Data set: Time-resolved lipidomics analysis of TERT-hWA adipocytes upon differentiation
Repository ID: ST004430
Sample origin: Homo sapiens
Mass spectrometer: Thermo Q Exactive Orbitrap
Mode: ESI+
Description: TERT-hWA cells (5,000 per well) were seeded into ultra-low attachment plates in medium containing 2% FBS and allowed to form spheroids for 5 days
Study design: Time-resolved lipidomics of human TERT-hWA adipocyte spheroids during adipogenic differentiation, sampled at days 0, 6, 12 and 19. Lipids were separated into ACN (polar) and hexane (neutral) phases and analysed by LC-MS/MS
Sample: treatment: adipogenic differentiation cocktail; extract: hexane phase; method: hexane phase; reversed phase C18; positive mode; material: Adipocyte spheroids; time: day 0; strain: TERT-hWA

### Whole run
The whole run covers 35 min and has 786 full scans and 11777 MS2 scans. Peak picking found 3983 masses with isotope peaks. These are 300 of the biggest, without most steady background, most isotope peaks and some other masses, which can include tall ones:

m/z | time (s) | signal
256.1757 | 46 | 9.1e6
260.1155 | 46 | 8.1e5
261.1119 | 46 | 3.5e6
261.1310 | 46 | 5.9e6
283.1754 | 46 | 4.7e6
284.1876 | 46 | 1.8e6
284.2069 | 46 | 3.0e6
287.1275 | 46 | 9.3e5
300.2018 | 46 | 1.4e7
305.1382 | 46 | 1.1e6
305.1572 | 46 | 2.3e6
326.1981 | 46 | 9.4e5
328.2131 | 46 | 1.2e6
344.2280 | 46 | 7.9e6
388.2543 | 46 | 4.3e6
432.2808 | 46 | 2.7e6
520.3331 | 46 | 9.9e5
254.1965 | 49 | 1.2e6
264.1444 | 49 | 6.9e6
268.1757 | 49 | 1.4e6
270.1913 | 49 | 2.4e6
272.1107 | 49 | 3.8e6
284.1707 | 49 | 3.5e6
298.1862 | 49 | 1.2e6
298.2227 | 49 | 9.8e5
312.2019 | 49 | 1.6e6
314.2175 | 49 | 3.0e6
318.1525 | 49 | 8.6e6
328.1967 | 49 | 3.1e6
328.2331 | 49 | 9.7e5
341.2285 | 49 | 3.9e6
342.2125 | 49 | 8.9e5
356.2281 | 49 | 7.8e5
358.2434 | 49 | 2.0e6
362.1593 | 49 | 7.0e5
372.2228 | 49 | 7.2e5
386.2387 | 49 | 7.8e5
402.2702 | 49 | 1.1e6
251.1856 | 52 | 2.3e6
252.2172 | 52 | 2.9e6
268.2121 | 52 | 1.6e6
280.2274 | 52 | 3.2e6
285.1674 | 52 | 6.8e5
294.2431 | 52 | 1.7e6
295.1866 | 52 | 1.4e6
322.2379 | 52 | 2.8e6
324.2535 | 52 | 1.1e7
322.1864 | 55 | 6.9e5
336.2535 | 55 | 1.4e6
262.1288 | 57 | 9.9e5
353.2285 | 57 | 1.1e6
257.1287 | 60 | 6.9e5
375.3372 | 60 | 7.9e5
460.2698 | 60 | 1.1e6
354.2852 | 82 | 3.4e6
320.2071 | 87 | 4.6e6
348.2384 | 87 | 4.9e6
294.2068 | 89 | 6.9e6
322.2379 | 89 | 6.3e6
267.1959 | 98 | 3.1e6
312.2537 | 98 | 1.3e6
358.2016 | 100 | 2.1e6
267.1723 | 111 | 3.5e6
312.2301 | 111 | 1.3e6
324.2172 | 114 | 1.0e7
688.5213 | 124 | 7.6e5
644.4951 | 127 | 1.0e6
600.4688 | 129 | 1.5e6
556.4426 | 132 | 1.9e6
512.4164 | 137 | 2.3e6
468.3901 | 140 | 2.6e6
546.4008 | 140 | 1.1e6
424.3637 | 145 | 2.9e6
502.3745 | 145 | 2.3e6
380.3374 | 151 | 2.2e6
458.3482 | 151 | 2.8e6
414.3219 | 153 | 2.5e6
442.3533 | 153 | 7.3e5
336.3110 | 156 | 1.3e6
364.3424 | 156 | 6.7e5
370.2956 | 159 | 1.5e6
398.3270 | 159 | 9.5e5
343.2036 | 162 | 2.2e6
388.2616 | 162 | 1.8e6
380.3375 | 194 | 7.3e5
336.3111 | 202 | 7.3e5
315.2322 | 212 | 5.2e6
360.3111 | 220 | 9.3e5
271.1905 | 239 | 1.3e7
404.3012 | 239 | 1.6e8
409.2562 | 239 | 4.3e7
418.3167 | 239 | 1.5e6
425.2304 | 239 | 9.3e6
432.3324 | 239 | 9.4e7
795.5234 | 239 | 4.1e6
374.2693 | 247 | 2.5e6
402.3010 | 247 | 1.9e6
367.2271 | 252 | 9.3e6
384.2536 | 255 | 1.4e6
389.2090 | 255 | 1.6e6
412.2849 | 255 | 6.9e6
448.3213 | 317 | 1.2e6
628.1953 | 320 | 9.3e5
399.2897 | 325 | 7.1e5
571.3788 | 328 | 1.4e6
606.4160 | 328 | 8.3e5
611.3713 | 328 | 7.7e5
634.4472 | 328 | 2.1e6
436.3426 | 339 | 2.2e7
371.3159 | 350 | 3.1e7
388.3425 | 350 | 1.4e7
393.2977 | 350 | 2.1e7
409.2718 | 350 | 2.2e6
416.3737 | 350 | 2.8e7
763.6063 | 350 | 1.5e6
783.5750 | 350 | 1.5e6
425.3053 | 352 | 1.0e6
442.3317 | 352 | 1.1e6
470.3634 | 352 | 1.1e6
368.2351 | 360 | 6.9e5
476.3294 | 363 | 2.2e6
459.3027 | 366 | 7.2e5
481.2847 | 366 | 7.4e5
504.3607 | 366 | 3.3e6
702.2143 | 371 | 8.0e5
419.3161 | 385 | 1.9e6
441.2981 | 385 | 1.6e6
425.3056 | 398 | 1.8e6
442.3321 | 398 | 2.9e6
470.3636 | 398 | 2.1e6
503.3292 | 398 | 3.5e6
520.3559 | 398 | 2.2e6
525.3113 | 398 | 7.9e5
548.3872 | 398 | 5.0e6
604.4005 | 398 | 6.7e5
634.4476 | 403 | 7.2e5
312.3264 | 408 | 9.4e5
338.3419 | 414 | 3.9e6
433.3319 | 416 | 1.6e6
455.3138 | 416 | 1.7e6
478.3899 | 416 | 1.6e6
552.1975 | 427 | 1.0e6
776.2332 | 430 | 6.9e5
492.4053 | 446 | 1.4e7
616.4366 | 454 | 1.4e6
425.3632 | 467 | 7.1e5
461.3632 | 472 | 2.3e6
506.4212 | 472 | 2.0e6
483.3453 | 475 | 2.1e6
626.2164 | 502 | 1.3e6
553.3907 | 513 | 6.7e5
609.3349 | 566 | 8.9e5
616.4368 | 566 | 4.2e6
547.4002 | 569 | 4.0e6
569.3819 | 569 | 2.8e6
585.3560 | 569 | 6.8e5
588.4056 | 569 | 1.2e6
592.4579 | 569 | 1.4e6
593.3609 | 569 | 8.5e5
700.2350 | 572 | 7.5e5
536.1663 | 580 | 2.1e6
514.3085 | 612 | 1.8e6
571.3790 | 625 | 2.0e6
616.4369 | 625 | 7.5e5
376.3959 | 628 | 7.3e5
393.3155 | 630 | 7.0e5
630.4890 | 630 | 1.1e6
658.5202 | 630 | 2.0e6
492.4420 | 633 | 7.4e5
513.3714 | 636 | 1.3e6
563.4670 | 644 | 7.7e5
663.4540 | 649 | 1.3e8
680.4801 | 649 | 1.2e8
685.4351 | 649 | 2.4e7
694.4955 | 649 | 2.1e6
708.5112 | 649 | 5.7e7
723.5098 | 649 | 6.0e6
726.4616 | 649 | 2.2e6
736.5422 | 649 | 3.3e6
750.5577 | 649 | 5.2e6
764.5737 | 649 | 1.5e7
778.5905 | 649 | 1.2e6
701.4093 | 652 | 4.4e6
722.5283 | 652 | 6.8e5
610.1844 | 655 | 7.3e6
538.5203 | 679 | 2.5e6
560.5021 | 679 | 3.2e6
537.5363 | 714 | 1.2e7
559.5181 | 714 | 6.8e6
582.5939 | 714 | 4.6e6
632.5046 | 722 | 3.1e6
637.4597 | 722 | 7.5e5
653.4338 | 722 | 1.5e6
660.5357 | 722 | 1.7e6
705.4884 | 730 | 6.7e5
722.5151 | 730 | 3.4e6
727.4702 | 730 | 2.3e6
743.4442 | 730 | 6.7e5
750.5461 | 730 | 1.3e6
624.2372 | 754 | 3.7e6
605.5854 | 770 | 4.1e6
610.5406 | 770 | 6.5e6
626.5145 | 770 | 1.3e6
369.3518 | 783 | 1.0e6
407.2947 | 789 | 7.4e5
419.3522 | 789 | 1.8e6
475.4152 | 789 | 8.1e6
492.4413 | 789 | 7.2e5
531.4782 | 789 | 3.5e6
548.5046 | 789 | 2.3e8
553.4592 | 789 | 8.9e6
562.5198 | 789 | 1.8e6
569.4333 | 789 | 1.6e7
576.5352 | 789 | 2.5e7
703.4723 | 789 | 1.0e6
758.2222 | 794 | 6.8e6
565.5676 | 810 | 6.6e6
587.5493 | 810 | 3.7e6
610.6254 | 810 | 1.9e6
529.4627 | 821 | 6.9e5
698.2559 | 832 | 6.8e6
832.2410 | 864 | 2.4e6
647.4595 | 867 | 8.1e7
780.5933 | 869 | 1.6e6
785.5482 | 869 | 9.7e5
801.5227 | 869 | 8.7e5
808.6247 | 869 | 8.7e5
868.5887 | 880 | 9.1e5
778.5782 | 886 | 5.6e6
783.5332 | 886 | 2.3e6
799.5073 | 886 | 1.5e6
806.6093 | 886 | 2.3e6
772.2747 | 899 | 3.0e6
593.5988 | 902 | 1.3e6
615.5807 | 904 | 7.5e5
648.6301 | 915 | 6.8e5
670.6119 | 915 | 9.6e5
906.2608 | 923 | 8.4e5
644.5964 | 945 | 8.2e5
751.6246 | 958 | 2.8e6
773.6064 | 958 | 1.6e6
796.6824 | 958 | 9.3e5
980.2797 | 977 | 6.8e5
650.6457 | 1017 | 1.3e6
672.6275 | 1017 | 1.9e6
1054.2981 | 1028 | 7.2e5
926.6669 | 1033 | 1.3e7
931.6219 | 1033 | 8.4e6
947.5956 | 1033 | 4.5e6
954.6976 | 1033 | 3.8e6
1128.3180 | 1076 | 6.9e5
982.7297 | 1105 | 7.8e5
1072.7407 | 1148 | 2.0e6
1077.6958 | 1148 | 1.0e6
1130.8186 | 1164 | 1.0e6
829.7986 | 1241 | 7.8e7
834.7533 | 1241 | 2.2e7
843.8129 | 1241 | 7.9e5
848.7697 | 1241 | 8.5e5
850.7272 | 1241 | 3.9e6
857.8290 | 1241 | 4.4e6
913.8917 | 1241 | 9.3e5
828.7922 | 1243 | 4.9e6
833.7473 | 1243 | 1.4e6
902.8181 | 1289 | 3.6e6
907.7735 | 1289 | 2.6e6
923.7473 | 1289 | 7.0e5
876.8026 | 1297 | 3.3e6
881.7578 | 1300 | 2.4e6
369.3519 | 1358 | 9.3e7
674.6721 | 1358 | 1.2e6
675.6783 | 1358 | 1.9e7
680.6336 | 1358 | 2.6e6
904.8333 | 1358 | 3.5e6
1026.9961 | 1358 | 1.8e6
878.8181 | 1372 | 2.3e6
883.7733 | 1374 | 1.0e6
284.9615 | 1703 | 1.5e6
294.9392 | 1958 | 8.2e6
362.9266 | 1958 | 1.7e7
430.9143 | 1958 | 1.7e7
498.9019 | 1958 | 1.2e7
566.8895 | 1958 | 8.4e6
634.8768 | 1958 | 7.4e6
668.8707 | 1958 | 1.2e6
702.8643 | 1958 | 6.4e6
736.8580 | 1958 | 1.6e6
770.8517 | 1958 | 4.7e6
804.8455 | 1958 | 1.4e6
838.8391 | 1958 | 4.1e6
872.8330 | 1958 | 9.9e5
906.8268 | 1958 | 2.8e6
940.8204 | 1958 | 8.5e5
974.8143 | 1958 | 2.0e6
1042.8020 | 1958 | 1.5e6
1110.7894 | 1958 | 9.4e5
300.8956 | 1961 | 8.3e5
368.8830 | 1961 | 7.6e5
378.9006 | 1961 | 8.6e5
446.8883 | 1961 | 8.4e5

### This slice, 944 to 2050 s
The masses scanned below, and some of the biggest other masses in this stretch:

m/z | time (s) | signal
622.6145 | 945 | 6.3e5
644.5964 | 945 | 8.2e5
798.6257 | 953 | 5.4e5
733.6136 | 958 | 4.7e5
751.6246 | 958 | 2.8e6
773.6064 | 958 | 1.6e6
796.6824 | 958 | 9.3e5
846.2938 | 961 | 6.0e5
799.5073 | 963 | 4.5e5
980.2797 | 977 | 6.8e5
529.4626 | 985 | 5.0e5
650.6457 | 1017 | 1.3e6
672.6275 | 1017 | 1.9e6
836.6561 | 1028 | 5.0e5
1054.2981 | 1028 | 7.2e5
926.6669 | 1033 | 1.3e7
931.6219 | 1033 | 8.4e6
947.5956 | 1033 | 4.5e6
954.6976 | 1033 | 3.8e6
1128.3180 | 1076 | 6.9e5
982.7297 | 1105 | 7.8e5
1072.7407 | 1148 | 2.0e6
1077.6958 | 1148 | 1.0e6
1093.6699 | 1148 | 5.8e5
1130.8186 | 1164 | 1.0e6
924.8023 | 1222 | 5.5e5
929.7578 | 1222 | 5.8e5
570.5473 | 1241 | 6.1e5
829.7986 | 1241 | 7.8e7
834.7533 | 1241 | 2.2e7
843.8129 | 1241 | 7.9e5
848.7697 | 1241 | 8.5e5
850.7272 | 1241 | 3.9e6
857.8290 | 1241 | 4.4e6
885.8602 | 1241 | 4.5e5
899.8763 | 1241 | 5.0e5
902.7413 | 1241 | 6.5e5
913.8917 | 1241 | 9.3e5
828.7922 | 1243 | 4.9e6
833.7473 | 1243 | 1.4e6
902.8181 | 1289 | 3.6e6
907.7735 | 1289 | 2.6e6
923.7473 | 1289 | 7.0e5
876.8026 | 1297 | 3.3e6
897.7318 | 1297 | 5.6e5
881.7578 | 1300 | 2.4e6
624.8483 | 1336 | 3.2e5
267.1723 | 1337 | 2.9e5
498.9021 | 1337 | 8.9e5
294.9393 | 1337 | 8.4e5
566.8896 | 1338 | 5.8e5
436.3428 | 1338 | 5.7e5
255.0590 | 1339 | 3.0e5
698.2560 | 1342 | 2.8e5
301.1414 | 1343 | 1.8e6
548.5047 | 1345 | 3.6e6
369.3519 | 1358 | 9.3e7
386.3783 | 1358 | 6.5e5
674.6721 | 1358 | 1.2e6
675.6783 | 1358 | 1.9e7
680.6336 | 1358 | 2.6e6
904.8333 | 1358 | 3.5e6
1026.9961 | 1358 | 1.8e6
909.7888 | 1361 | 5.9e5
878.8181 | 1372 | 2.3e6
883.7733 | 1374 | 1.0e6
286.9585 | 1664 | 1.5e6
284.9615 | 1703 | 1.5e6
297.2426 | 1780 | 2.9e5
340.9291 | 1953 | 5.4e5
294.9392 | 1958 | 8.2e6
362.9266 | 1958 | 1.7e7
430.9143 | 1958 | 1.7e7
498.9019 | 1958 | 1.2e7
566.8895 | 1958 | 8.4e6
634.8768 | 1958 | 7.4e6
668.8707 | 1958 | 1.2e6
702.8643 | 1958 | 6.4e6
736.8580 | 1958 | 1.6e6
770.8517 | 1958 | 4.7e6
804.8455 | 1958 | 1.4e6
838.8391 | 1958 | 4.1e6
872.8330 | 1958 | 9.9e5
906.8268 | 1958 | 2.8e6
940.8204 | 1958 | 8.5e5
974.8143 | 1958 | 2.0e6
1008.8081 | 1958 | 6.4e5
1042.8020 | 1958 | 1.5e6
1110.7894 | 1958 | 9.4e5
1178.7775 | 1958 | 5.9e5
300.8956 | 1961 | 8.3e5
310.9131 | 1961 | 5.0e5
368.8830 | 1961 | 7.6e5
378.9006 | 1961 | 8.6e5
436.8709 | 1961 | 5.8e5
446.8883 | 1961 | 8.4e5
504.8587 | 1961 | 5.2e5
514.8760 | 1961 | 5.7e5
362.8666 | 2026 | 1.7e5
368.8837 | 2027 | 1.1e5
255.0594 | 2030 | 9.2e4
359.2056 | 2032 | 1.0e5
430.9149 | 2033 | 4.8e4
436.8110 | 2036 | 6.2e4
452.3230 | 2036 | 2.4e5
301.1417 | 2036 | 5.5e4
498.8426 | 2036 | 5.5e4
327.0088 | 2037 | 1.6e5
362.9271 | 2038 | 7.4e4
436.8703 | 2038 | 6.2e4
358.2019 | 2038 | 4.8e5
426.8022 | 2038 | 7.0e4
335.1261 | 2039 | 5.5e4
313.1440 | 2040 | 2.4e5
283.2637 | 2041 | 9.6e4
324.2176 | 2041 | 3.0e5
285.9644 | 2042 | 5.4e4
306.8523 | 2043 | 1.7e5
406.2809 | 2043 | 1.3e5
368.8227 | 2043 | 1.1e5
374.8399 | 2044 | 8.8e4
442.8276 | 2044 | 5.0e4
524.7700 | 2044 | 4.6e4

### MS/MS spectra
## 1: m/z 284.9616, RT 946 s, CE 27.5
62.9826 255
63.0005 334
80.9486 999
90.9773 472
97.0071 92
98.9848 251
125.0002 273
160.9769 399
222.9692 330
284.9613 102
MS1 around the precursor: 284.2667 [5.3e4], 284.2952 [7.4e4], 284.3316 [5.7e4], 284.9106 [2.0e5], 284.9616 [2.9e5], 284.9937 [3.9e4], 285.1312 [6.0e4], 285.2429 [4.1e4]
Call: Tris(2-chloroethyl) phosphate, O=P(OCCCl)(OCCCl)OCCCl; C6H12Cl3O4P, [M+H]+. No standard was run. Some main peaks are unassigned, so the spectrum may be mixed. The spectrum may be mixed.

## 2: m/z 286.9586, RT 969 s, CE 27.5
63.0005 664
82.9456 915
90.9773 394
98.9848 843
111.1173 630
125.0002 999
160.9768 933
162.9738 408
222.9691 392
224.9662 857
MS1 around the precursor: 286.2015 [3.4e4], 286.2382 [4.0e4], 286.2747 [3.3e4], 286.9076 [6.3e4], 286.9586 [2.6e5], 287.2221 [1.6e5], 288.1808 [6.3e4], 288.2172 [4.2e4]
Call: Composition C6H13Cl3O4P+; not identified further. The selected precursor is its M+2 isotope peak. The spectrum may be mixed.

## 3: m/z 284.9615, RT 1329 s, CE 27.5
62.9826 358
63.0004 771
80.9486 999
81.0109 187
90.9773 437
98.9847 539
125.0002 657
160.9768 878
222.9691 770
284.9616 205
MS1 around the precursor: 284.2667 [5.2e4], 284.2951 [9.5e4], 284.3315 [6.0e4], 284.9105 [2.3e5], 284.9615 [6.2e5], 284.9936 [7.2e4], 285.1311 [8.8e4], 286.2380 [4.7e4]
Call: Tris(2-chloroethyl) phosphate, O=P(OCCCl)(OCCCl)OCCCl; C6H12Cl3O4P, [M+H]+. No standard was run.
Ranked candidates for C6H12Cl3O4P [M+H]+:
0.99 Tris(2-chloroethyl) phosphate, O=P(OCCCl)(OCCCl)OCCCl
0.01 other

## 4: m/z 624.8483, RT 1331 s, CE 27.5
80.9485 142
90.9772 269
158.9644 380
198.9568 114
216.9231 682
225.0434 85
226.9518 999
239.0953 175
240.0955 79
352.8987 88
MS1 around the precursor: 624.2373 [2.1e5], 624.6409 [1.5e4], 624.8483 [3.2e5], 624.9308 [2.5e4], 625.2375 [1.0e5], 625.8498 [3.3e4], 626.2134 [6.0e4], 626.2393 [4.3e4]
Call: Reads as inorganic or metal-containing ion.

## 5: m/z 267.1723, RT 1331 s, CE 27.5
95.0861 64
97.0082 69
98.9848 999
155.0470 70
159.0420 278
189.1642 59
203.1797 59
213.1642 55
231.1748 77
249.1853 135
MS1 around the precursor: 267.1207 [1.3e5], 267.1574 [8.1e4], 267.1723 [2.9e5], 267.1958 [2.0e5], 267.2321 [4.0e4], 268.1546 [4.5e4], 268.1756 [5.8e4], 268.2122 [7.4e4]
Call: Tentatively Tributyl phosphate, CCCCOP(=O)(OCCCC)OCCCC (C12H27O4P, [M+H]+). This scan alone may not settle the call. The spectrum may be mixed.
Ranked candidates for C12H27O4P [M+H]+:
0.55 Tributyl phosphate, CCCCOP(=O)(OCCCC)OCCCC
0.05 Triisobutyl phosphate, CC(C)COP(=O)(OCC(C)C)OCC(C)C
0.40 other
Peaks:
155.0470 = C4H12O4P+
98.9848 = H4O4P+
95.0861 = C7H11+

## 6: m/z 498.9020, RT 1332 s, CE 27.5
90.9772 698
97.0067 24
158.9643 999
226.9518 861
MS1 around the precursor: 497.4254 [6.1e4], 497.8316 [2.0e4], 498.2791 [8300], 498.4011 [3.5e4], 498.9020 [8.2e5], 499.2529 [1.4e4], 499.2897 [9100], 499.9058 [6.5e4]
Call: Reads as salt cluster ion.

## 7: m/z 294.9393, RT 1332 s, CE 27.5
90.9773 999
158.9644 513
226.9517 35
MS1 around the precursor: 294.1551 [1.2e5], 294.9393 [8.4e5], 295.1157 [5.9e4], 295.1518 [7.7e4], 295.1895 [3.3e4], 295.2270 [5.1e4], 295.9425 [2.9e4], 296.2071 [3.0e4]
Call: Reads as salt cluster ion.

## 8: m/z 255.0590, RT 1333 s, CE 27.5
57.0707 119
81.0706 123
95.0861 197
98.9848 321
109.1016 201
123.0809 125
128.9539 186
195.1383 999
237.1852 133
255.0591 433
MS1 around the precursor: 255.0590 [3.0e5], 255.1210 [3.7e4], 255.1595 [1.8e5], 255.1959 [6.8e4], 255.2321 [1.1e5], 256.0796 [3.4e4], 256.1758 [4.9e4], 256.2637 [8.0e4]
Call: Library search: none. Formula: undetermined. The spectrum may be mixed.

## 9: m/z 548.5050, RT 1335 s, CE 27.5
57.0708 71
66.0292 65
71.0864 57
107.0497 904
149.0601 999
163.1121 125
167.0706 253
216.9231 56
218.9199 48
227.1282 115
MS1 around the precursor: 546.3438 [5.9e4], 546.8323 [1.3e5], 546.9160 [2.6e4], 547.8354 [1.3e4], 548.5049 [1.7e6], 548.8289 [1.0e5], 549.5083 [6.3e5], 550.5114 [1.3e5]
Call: [M+NH4]+ of C35H62O3; probably Irganox 1076, CCCCCCCCCCCCCCCCCCOC(=O)CCc1cc(C(C)(C)C)c(O)c(C(C)(C)C)c1 or a near isomer. Likely class: Fatty Acyls.
Peaks:
167.0706 = C9H11O3+
163.1121 = C11H15O+
149.0601 = C9H9O2+
107.0497 = C7H7O+
71.0864 = C5H11+
57.0708 = C4H9+

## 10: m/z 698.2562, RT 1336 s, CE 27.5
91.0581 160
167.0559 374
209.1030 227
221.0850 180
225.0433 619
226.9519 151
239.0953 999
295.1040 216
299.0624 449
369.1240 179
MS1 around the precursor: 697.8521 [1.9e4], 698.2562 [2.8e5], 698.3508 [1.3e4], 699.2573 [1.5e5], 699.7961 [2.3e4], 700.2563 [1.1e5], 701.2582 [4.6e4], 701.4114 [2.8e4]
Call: Reads as siloxane background ion.

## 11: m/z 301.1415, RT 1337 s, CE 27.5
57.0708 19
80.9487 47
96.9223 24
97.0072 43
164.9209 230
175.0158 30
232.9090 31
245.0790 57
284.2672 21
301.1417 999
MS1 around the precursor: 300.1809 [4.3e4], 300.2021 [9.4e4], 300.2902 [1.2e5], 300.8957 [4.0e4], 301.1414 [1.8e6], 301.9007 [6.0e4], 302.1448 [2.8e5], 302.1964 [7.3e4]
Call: Ion formula probably C16H22NaO4+. This scan alone may not settle the call.

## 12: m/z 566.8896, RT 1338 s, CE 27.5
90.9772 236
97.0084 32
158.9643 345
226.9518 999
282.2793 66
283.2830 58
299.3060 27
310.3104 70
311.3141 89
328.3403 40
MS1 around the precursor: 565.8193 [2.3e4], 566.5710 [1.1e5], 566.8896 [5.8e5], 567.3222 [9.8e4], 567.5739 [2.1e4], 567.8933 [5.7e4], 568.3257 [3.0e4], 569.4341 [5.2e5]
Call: Reads as salt cluster ion.

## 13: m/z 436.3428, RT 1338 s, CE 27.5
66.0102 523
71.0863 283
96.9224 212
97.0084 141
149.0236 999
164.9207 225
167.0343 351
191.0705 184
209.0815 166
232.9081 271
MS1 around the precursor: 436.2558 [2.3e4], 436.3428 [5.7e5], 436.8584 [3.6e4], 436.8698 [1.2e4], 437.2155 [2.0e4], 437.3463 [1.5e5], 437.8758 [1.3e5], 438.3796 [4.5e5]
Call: Tentatively Diisononyl phthalate, CC(C)CCCCCCOC(=O)c1ccccc1C(=O)OCCCCCCC(C)C or a related isomer (C26H42O4, [M+NH4]+).
Ranked candidates for C26H42O4 [M+NH4]+:
0.29 Diisononyl phthalate, CC(C)CCCCCCOC(=O)c1ccccc1C(=O)OCCCCCCC(C)C
0.03 Dinonyl phthalate, CCCCCCCCCOC(=O)c1ccccc1C(=O)OCCCCCCCCC
0.68 other
Peaks:
209.0815 = C11H13O4+
191.0705 = C11H11O3+
167.0343 = C8H7O4+
149.0236 = C8H5O3+
71.0863 = C5H11+
66.0102 = C4H2O+•

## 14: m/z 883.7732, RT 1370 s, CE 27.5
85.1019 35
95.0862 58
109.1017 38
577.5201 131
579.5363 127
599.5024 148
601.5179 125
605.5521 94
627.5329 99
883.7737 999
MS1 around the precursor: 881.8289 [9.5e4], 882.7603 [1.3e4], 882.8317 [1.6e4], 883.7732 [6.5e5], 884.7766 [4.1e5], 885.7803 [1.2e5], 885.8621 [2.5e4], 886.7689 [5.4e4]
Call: Ion C55H104NaO6+, likely [M+Na]+ of C55H104O6; structure open.
Peaks:
883.7737 = precursor
627.5329 = C39H72NaO4+
605.5521 = C39H73O4+
601.5179 = C37H70NaO4+
599.5024 = C37H68NaO4+
579.5363 = C37H71O4+
577.5201 = C37H69O4+
109.1017 = C8H13+
95.0862 = C7H11+
85.1019 = C6H13+

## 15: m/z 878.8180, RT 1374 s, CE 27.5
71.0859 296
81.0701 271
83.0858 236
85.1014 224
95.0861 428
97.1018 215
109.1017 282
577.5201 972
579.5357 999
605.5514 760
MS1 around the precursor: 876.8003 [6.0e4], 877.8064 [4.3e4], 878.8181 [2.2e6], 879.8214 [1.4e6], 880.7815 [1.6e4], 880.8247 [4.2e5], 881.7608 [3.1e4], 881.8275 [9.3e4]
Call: Comes out with scan 14, and the two masses fit one molecule, C55H104O6, as [M+Na]+ there and [M+NH4]+ here. [M+NH4]+ of TG 52:1, C55H104O6 (rule-based lipid annotation).
Peaks:
605.5514 = C39H73O4+
579.5357 = C37H71O4+
577.5201 = C37H69O4+
109.1017 = C8H13+
97.1018 = C7H13+
95.0861 = C7H11+
85.1014 = C6H13+
83.0858 = C6H11+
81.0701 = C6H9+
71.0859 = C5H11+

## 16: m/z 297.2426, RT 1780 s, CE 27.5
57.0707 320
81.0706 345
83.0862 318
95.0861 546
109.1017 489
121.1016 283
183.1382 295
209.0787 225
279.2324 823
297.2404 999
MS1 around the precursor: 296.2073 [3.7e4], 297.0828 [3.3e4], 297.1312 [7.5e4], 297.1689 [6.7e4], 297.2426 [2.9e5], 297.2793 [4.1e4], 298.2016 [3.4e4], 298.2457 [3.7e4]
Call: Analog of FA 16:1; mass difference +42.0106, +C2H2O. (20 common, 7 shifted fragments) Formula C18H32O3, [M+H]+. The link is tentative.
Peaks:
297.2404 = precursor
279.2324 = C18H31O2+ (loss of H2O)
183.1382 = C11H19O2+
121.1016 = C9H13+
109.1017 = C8H13+
95.0861 = C7H11+
83.0862 = C6H11+
81.0706 = C6H9+
57.0707 = C4H9+

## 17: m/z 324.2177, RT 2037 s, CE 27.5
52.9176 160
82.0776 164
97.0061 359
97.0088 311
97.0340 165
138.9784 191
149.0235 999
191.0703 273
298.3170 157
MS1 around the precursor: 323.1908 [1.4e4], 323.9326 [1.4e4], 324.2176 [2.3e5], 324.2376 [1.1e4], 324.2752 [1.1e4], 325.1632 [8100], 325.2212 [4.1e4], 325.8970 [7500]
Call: Composition C18H30NO4+; not identified further. This scan alone may not settle the call. Some main peaks are unassigned, so the spectrum may be mixed.

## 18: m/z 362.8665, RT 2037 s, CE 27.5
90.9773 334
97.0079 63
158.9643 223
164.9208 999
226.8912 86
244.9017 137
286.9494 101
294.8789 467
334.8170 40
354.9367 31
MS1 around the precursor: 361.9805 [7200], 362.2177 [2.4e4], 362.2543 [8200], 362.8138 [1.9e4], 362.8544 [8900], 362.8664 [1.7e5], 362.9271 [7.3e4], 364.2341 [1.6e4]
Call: Reads as inorganic or metal-containing ion.

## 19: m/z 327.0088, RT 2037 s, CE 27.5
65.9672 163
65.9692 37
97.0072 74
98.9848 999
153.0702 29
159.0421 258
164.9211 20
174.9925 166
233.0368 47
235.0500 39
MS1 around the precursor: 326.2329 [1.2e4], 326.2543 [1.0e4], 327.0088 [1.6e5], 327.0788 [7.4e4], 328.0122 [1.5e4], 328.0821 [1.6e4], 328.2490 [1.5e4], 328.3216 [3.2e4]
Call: Ion formula probably C9H19Cl3O4P+.

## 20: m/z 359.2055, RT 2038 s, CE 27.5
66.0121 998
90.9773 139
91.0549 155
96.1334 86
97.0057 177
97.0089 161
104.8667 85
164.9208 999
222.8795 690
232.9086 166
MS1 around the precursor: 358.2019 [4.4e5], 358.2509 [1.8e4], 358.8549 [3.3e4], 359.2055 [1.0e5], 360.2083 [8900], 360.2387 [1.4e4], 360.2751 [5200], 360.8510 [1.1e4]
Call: Ion formula probably C21H28NO4+. The selected precursor is its M+1 isotope peak.

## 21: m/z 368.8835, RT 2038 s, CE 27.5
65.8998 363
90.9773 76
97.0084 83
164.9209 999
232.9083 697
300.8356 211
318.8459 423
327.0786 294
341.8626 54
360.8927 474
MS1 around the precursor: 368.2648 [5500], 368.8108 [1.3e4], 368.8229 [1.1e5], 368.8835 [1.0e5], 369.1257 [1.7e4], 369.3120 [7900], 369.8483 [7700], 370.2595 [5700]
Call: Reads as inorganic or metal-containing ion. The spectrum may be mixed.

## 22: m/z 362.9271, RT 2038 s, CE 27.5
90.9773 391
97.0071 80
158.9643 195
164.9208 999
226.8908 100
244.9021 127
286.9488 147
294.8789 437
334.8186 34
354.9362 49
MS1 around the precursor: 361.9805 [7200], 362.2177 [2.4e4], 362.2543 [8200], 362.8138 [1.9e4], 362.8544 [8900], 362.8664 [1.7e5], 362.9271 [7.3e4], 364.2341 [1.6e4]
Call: Reads as salt cluster ion. The spectrum may be mixed.

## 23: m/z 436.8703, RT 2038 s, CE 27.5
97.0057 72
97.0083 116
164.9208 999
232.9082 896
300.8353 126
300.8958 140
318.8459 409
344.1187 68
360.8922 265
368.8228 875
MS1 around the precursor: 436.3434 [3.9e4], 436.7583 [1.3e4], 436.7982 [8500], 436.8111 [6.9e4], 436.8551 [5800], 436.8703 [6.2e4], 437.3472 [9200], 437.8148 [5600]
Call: Reads as inorganic or metal-containing ion. The spectrum may be mixed.

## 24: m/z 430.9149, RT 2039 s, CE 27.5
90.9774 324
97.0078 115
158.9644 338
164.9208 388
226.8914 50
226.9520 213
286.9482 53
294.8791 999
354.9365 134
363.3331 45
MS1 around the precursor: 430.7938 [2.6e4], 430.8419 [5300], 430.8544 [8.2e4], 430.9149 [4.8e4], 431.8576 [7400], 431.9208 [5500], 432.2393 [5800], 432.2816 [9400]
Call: Reads as salt cluster ion. The spectrum may be mixed.

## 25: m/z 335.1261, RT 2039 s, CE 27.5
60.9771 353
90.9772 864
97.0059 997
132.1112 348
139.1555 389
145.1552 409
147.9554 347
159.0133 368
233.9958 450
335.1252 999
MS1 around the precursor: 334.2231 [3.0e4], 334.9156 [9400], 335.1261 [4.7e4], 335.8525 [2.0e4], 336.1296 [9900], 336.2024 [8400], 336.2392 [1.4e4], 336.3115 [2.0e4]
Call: Composition C19H20NaO4+; not identified further. This ion alone may not settle the call. Some main peaks are unassigned, so the spectrum may be mixed.

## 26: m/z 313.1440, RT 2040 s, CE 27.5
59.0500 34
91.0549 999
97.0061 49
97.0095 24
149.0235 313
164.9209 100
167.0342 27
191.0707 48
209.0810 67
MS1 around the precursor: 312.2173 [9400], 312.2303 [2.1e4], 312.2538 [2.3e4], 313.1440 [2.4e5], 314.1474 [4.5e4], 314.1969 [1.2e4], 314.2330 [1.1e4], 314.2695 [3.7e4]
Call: [M+H]+ of C19H20O4; probably Benzyl butyl phthalate, CCCCOC(=O)c1ccccc1C(=O)OCc1ccccc1 or a near isomer.
Peaks:
209.0810 = C11H13O4+
191.0707 = C11H11O3+
149.0235 = C8H5O3+
91.0549 = C7H7+

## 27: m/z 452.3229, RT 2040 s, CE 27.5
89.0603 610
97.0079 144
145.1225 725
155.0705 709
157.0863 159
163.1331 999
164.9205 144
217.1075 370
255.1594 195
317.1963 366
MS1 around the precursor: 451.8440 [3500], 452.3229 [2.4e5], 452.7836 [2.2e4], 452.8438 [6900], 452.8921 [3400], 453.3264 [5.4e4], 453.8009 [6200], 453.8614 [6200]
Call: Tentatively Bis[2-(2-butoxyethoxy)ethyl] hexandioate, CCCCOCCOCCOC(=O)CCCCC(=O)OCCOCCOCCCC (C22H42O8, [M+NH4]+).
Ranked candidates for C22H42O8 [M+NH4]+:
0.69 Bis[2-(2-butoxyethoxy)ethyl] hexandioate, CCCCOCCOCCOC(=O)CCCCC(=O)OCCOCCOCCCC
0.31 other
Peaks:
217.1075 = C10H17O5+
163.1331 = C8H19O3+
157.0863 = C8H13O3+
155.0705 = C8H11O3+
145.1225 = C8H17O2+
89.0603 = C4H9O2+

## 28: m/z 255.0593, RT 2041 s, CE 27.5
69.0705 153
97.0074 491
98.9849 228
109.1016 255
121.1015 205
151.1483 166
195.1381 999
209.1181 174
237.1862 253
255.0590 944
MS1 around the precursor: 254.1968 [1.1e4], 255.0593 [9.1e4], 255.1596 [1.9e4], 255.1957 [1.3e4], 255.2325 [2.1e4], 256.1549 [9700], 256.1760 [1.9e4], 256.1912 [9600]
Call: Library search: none. Formula: undetermined.

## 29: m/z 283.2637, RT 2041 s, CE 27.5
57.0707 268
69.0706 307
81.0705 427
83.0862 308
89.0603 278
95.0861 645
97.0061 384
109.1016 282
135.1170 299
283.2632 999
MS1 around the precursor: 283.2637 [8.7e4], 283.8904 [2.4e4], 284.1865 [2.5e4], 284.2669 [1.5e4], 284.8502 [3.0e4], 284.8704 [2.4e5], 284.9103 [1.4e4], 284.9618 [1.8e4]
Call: Ion C18H35O2+, likely [M+H]+ of C18H34O2; structure open.
Peaks:
283.2632 = precursor
135.1170 = C10H15+
109.1016 = C8H13+
95.0861 = C7H11+
83.0862 = C6H11+
81.0705 = C6H9+
69.0706 = C5H9+
57.0707 = C4H9+

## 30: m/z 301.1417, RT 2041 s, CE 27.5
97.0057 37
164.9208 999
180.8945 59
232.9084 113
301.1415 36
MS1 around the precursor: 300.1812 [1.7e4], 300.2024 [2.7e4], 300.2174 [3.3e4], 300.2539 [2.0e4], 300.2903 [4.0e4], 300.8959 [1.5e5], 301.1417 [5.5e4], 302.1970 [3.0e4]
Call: Composition C16H22NaO4+; not identified further. This ion alone may not settle the call. Some main peaks are unassigned, so the spectrum may be mixed. The spectrum may be mixed.

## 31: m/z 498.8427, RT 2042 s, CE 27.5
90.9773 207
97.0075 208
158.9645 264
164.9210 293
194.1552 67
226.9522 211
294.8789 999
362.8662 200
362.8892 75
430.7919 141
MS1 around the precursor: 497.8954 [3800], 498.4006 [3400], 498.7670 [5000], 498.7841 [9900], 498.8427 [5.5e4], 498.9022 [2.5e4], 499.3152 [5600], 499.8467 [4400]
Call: Reads as inorganic or metal-containing ion.

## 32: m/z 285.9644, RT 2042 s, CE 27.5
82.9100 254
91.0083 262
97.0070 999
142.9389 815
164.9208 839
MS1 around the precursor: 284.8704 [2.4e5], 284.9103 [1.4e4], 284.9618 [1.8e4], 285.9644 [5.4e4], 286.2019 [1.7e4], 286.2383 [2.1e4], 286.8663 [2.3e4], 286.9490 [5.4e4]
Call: Reads as inorganic or metal-containing ion. The spectrum may be mixed.

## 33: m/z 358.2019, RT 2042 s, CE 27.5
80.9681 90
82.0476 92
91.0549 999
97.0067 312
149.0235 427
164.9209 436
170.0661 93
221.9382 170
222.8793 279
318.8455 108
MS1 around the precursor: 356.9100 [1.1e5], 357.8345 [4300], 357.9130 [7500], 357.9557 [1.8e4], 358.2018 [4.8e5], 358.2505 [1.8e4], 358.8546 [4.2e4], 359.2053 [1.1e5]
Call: Ion formula probably C21H28NO4+.
Peaks:
149.0235 = C8H5O3+
91.0549 = C7H7+

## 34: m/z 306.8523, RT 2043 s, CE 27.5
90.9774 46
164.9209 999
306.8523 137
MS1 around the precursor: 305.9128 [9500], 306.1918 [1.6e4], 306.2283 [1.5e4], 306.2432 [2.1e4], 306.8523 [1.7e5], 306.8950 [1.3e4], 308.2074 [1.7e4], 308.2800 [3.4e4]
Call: Reads as inorganic or metal-containing ion.

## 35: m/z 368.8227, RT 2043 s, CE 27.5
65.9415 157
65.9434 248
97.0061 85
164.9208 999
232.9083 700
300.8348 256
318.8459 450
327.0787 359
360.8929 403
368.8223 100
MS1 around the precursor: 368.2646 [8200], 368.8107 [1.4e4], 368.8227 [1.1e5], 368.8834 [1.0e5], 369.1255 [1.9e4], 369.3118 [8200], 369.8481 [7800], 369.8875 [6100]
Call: Reads as inorganic or metal-containing ion. The spectrum may be mixed.

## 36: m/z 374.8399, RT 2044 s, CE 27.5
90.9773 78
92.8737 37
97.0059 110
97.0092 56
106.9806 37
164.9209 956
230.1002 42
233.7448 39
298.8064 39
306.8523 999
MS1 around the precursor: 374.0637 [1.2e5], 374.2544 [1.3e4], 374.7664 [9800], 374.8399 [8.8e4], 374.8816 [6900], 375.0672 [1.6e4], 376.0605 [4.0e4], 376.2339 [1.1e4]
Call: Reads as inorganic or metal-containing ion.

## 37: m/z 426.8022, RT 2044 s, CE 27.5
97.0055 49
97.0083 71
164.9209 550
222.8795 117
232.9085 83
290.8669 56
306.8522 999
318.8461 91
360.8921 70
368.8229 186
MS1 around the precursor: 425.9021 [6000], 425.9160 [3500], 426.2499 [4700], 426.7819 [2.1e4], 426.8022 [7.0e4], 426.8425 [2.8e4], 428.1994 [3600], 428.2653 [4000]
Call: Reads as inorganic or metal-containing ion.

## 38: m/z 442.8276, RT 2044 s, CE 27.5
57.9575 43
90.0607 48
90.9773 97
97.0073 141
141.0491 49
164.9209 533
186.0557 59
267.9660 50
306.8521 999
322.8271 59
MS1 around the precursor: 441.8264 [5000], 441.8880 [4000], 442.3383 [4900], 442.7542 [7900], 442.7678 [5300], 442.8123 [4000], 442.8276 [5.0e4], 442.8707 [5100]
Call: Reads as inorganic or metal-containing ion.

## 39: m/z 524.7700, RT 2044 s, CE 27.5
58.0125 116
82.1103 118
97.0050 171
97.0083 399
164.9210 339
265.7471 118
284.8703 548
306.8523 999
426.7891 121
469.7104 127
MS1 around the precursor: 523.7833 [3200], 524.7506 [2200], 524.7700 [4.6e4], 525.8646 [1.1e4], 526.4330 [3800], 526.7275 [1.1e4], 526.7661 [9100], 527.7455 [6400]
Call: Reads as inorganic or metal-containing ion.

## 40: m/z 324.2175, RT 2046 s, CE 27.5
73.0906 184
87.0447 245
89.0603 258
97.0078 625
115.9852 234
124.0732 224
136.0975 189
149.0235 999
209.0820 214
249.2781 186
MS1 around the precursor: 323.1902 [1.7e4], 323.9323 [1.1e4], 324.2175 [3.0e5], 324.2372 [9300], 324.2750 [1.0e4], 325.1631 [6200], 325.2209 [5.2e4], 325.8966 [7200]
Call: Ion formula probably C18H30NO4+.
Ranked candidates for C18H26O4 [M+NH4]+:
0.05 Monoisodecyl phthalate, CC(C)CCCCCCCOC(=O)c1ccccc1C(=O)O
0.04 Ethyl decyl phthalate, CCCCCCCCOC(=O)c1ccccc1C(=O)OCC
0.03 Diisopentyl phthalate, CC(C)CCOC(=O)c1ccccc1C(=O)OCCC(C)C
0.03 4-decoxycarbonylbenzoic acid, CCCCCCCCCCOC(=O)c1ccc(C(=O)O)cc1 (in silico)
0.85 other
Peaks:
209.0820 = C11H13O4+
149.0235 = C8H5O3+
87.0447 = C4H7O2+

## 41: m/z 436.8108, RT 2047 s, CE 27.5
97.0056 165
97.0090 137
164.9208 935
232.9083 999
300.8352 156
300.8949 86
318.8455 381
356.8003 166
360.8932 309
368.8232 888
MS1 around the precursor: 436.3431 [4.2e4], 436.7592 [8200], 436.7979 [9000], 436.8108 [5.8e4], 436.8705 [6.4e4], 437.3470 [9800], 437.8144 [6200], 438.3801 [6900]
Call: Reads as inorganic or metal-containing ion. The spectrum may be mixed.

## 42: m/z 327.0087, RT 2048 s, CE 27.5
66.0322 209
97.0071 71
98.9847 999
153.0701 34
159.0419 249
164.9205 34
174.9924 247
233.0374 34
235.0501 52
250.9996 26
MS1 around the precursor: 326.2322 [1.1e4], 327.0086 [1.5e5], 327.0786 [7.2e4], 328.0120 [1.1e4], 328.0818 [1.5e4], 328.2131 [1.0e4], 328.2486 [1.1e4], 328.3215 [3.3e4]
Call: Ion formula probably C9H19Cl3O4P+.

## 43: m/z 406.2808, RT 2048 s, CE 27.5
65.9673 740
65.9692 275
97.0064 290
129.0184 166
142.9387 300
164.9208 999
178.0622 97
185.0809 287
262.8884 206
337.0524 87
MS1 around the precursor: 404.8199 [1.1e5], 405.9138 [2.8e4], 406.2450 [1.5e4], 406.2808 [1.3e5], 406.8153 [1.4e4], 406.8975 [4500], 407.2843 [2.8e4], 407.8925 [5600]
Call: Ion formula probably C20H40NO7+. This spectrum alone may not be enough to confirm it. Some main peaks are unassigned, so the spectrum may be mixed.

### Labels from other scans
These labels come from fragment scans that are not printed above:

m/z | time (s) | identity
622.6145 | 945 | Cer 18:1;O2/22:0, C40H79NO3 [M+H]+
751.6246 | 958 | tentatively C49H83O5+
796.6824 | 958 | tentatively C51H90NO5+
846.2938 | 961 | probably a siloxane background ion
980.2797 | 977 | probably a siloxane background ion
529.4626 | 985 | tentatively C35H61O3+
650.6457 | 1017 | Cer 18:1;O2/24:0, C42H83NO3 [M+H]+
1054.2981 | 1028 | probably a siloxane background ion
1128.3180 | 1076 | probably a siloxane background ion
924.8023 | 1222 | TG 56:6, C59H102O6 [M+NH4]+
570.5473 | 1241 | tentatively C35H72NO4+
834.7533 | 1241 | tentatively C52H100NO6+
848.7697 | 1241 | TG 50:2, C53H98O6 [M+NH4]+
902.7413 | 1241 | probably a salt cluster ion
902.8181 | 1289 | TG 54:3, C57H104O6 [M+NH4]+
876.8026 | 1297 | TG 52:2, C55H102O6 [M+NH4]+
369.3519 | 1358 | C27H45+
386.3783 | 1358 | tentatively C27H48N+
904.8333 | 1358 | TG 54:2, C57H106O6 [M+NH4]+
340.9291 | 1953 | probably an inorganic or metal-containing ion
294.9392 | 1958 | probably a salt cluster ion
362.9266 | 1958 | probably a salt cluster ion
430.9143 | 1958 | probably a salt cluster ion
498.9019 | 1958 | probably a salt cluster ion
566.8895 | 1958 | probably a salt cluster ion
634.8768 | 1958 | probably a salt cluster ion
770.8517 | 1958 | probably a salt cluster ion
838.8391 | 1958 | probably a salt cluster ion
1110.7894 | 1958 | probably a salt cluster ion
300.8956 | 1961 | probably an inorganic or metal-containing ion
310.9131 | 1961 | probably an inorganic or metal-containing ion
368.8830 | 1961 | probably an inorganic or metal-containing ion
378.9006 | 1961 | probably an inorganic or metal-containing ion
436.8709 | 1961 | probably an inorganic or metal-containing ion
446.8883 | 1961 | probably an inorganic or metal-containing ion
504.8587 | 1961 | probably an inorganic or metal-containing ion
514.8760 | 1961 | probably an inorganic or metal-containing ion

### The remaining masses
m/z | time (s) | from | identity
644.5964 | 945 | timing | probably [M+Na]+ of the molecule that gives 622.6145 (Cer 18:1;O2/22:0)
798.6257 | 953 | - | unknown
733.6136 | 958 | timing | probably [M+H-H2O]+ of the molecule that gives 751.6246 (tentatively C49H82O5)
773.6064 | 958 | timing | probably [M+Na]+ of the molecule that gives 751.6246 (tentatively C49H82O5)
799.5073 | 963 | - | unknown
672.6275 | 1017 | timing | probably [M+Na]+ of the molecule that gives 650.6457 (Cer 18:1;O2/24:0)
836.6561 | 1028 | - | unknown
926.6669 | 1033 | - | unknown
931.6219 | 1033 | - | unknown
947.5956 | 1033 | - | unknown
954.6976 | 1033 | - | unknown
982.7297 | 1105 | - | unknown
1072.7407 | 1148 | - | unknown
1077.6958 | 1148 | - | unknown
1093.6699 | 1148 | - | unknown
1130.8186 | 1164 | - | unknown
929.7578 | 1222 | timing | probably [M+Na]+ of the molecule that gives 924.8023 (TG 56:6)
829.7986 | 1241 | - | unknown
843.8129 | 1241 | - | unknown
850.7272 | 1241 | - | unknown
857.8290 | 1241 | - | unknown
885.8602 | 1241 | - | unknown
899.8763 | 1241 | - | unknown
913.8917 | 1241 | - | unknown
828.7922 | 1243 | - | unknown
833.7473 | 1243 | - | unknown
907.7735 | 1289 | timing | probably [M+Na]+ of the molecule that gives 902.8181 (TG 54:3)
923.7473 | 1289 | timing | probably [M+K]+ of the molecule that gives 902.8181 (TG 54:3)
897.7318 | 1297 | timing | probably [M+K]+ of the molecule that gives 876.8026 (TG 52:2)
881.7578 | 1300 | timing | probably [M+Na]+ of the molecule that gives 876.8026 (TG 52:2)
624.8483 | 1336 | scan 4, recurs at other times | probably an inorganic or metal-containing ion (perhaps background, or a peak's tail)
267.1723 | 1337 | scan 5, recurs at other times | tentatively Tributyl phosphate, C12H27O4P [M+H]+ (the spectrum may be mixed), usually a lab contaminant (perhaps background, or a peak's tail)
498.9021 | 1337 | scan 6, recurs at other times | probably a salt cluster ion (perhaps background, or a peak's tail)
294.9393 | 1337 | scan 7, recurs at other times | probably a salt cluster ion (perhaps background, or a peak's tail)
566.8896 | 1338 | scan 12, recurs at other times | probably a salt cluster ion (perhaps background, or a peak's tail)
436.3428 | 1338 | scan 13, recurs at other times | tentatively Diisononyl phthalate or an isomer, C26H42O4 [M+NH4]+, usually a lab contaminant (perhaps background, or a peak's tail)
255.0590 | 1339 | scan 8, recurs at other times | unknown (perhaps background, or a peak's tail)
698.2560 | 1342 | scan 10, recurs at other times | probably a siloxane background ion (perhaps background, or a peak's tail)
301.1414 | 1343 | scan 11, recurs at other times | tentatively C16H22NaO4+ (perhaps background, or a peak's tail)
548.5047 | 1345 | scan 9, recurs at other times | likely Irganox 1076 or an isomer, C35H62O3 [M+NH4]+, usually a lab contaminant (perhaps background, or a peak's tail)
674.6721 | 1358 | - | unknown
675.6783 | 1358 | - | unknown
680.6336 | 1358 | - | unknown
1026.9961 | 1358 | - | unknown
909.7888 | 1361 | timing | probably [M+Na]+ of the molecule that gives 904.8333 (TG 54:2)
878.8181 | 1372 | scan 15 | TG 52:1, C55H104O6 [M+NH4]+
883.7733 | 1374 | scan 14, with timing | probably [M+Na]+ of the molecule that gives 878.8181 (TG 52:1)
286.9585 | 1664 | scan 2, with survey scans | probably an isotope peak of 284.9615
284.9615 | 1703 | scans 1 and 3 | likely Tris(2-chloroethyl) phosphate, C6H12Cl3O4P [M+H]+ (the spectrum may be mixed), usually a lab contaminant
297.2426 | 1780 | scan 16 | probably C18H32O3 [M+H]+
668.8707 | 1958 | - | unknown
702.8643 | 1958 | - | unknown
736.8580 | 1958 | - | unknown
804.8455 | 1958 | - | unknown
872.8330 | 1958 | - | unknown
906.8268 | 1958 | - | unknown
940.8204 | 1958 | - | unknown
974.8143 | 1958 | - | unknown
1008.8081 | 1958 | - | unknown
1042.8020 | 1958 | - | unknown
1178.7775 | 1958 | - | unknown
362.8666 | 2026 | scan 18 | probably an inorganic or metal-containing ion
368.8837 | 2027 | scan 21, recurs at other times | probably an inorganic or metal-containing ion (perhaps background, or a peak's tail)
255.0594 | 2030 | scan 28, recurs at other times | unknown (perhaps background, or a peak's tail)
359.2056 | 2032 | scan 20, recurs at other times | perhaps an isotope peak of C21H28NO4+ (perhaps background, or a peak's tail)
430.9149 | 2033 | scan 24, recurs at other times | probably a salt cluster ion (perhaps background, or a peak's tail)
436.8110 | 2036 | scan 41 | probably an inorganic or metal-containing ion
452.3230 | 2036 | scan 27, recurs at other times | tentatively Bis[2-(2-butoxyethoxy)ethyl] hexandioate, C22H42O8 [M+NH4]+, usually a lab contaminant (perhaps background, or a peak's tail)
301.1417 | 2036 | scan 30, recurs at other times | probably C16H22NaO4+ (the spectrum may be mixed) (perhaps background, or a peak's tail)
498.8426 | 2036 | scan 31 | probably an inorganic or metal-containing ion
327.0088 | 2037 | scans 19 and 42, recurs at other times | tentatively C9H19Cl3O4P+ (perhaps background, or a peak's tail)
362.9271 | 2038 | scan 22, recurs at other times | probably a salt cluster ion (perhaps background, or a peak's tail)
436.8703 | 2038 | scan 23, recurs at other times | probably an inorganic or metal-containing ion (perhaps background, or a peak's tail)
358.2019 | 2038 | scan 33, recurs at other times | tentatively C21H28NO4+ (perhaps background, or a peak's tail)
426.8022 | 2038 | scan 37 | probably an inorganic or metal-containing ion
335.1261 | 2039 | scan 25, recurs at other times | probably C19H20NaO4+ (the spectrum may be mixed) (perhaps background, or a peak's tail)
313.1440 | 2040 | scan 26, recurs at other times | likely Benzyl butyl phthalate or an isomer, C19H20O4 [M+H]+, usually a lab contaminant (perhaps background, or a peak's tail)
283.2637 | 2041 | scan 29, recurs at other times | probably C18H34O2 [M+H]+ (perhaps background, or a peak's tail)
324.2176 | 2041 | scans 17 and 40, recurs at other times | probably C18H30NO4+ (the spectrum may be mixed) (perhaps background, or a peak's tail)
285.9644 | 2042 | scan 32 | probably an inorganic or metal-containing ion
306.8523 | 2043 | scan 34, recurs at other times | probably an inorganic or metal-containing ion (perhaps background, or a peak's tail)
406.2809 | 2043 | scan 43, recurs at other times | tentatively C20H40NO7+ (the spectrum may be mixed) (perhaps background, or a peak's tail)
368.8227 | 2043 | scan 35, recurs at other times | probably an inorganic or metal-containing ion (perhaps background, or a peak's tail)
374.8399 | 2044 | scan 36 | probably an inorganic or metal-containing ion
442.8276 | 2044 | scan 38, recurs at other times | probably an inorganic or metal-containing ion (perhaps background, or a peak's tail)
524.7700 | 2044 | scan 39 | probably an inorganic or metal-containing ion

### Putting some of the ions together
- At 945 s, 2 masses probably come from one molecule, Cer 18:1;O2/22:0 (C40H79NO3): 622.6145 [M+H]+ and 644.5964 [M+Na]+.
- At 958 s, 3 masses probably come from one molecule, C49H82O5: 751.6246 [M+H]+, 773.6064 [M+Na]+ and 733.6136 [M+H-H2O]+.
- At 1017 s, 2 masses probably come from one molecule, Cer 18:1;O2/24:0 (C42H83NO3): 650.6457 [M+H]+ and 672.6275 [M+Na]+.
- At 1222 s, 2 masses probably come from one molecule, TG 56:6 (C59H102O6): 924.8023 [M+NH4]+ and 929.7578 [M+Na]+.
- At 1289 s, 3 masses probably come from one molecule, TG 54:3 (C57H104O6): 902.8181 [M+NH4]+, 907.7735 [M+Na]+ and 923.7473 [M+K]+.
- At 1297 s, 3 masses probably come from one molecule, TG 52:2 (C55H102O6): 876.8026 [M+NH4]+, 881.7578 [M+Na]+ and 897.7318 [M+K]+.
- At 1358 s, 2 masses probably come from one molecule, TG 54:2 (C57H106O6): 904.8333 [M+NH4]+ and 909.7888 [M+Na]+.
- At 1372 s, 2 masses probably come from one molecule, TG 52:1 (C55H104O6): 878.8181 [M+NH4]+ and 883.7733 [M+Na]+.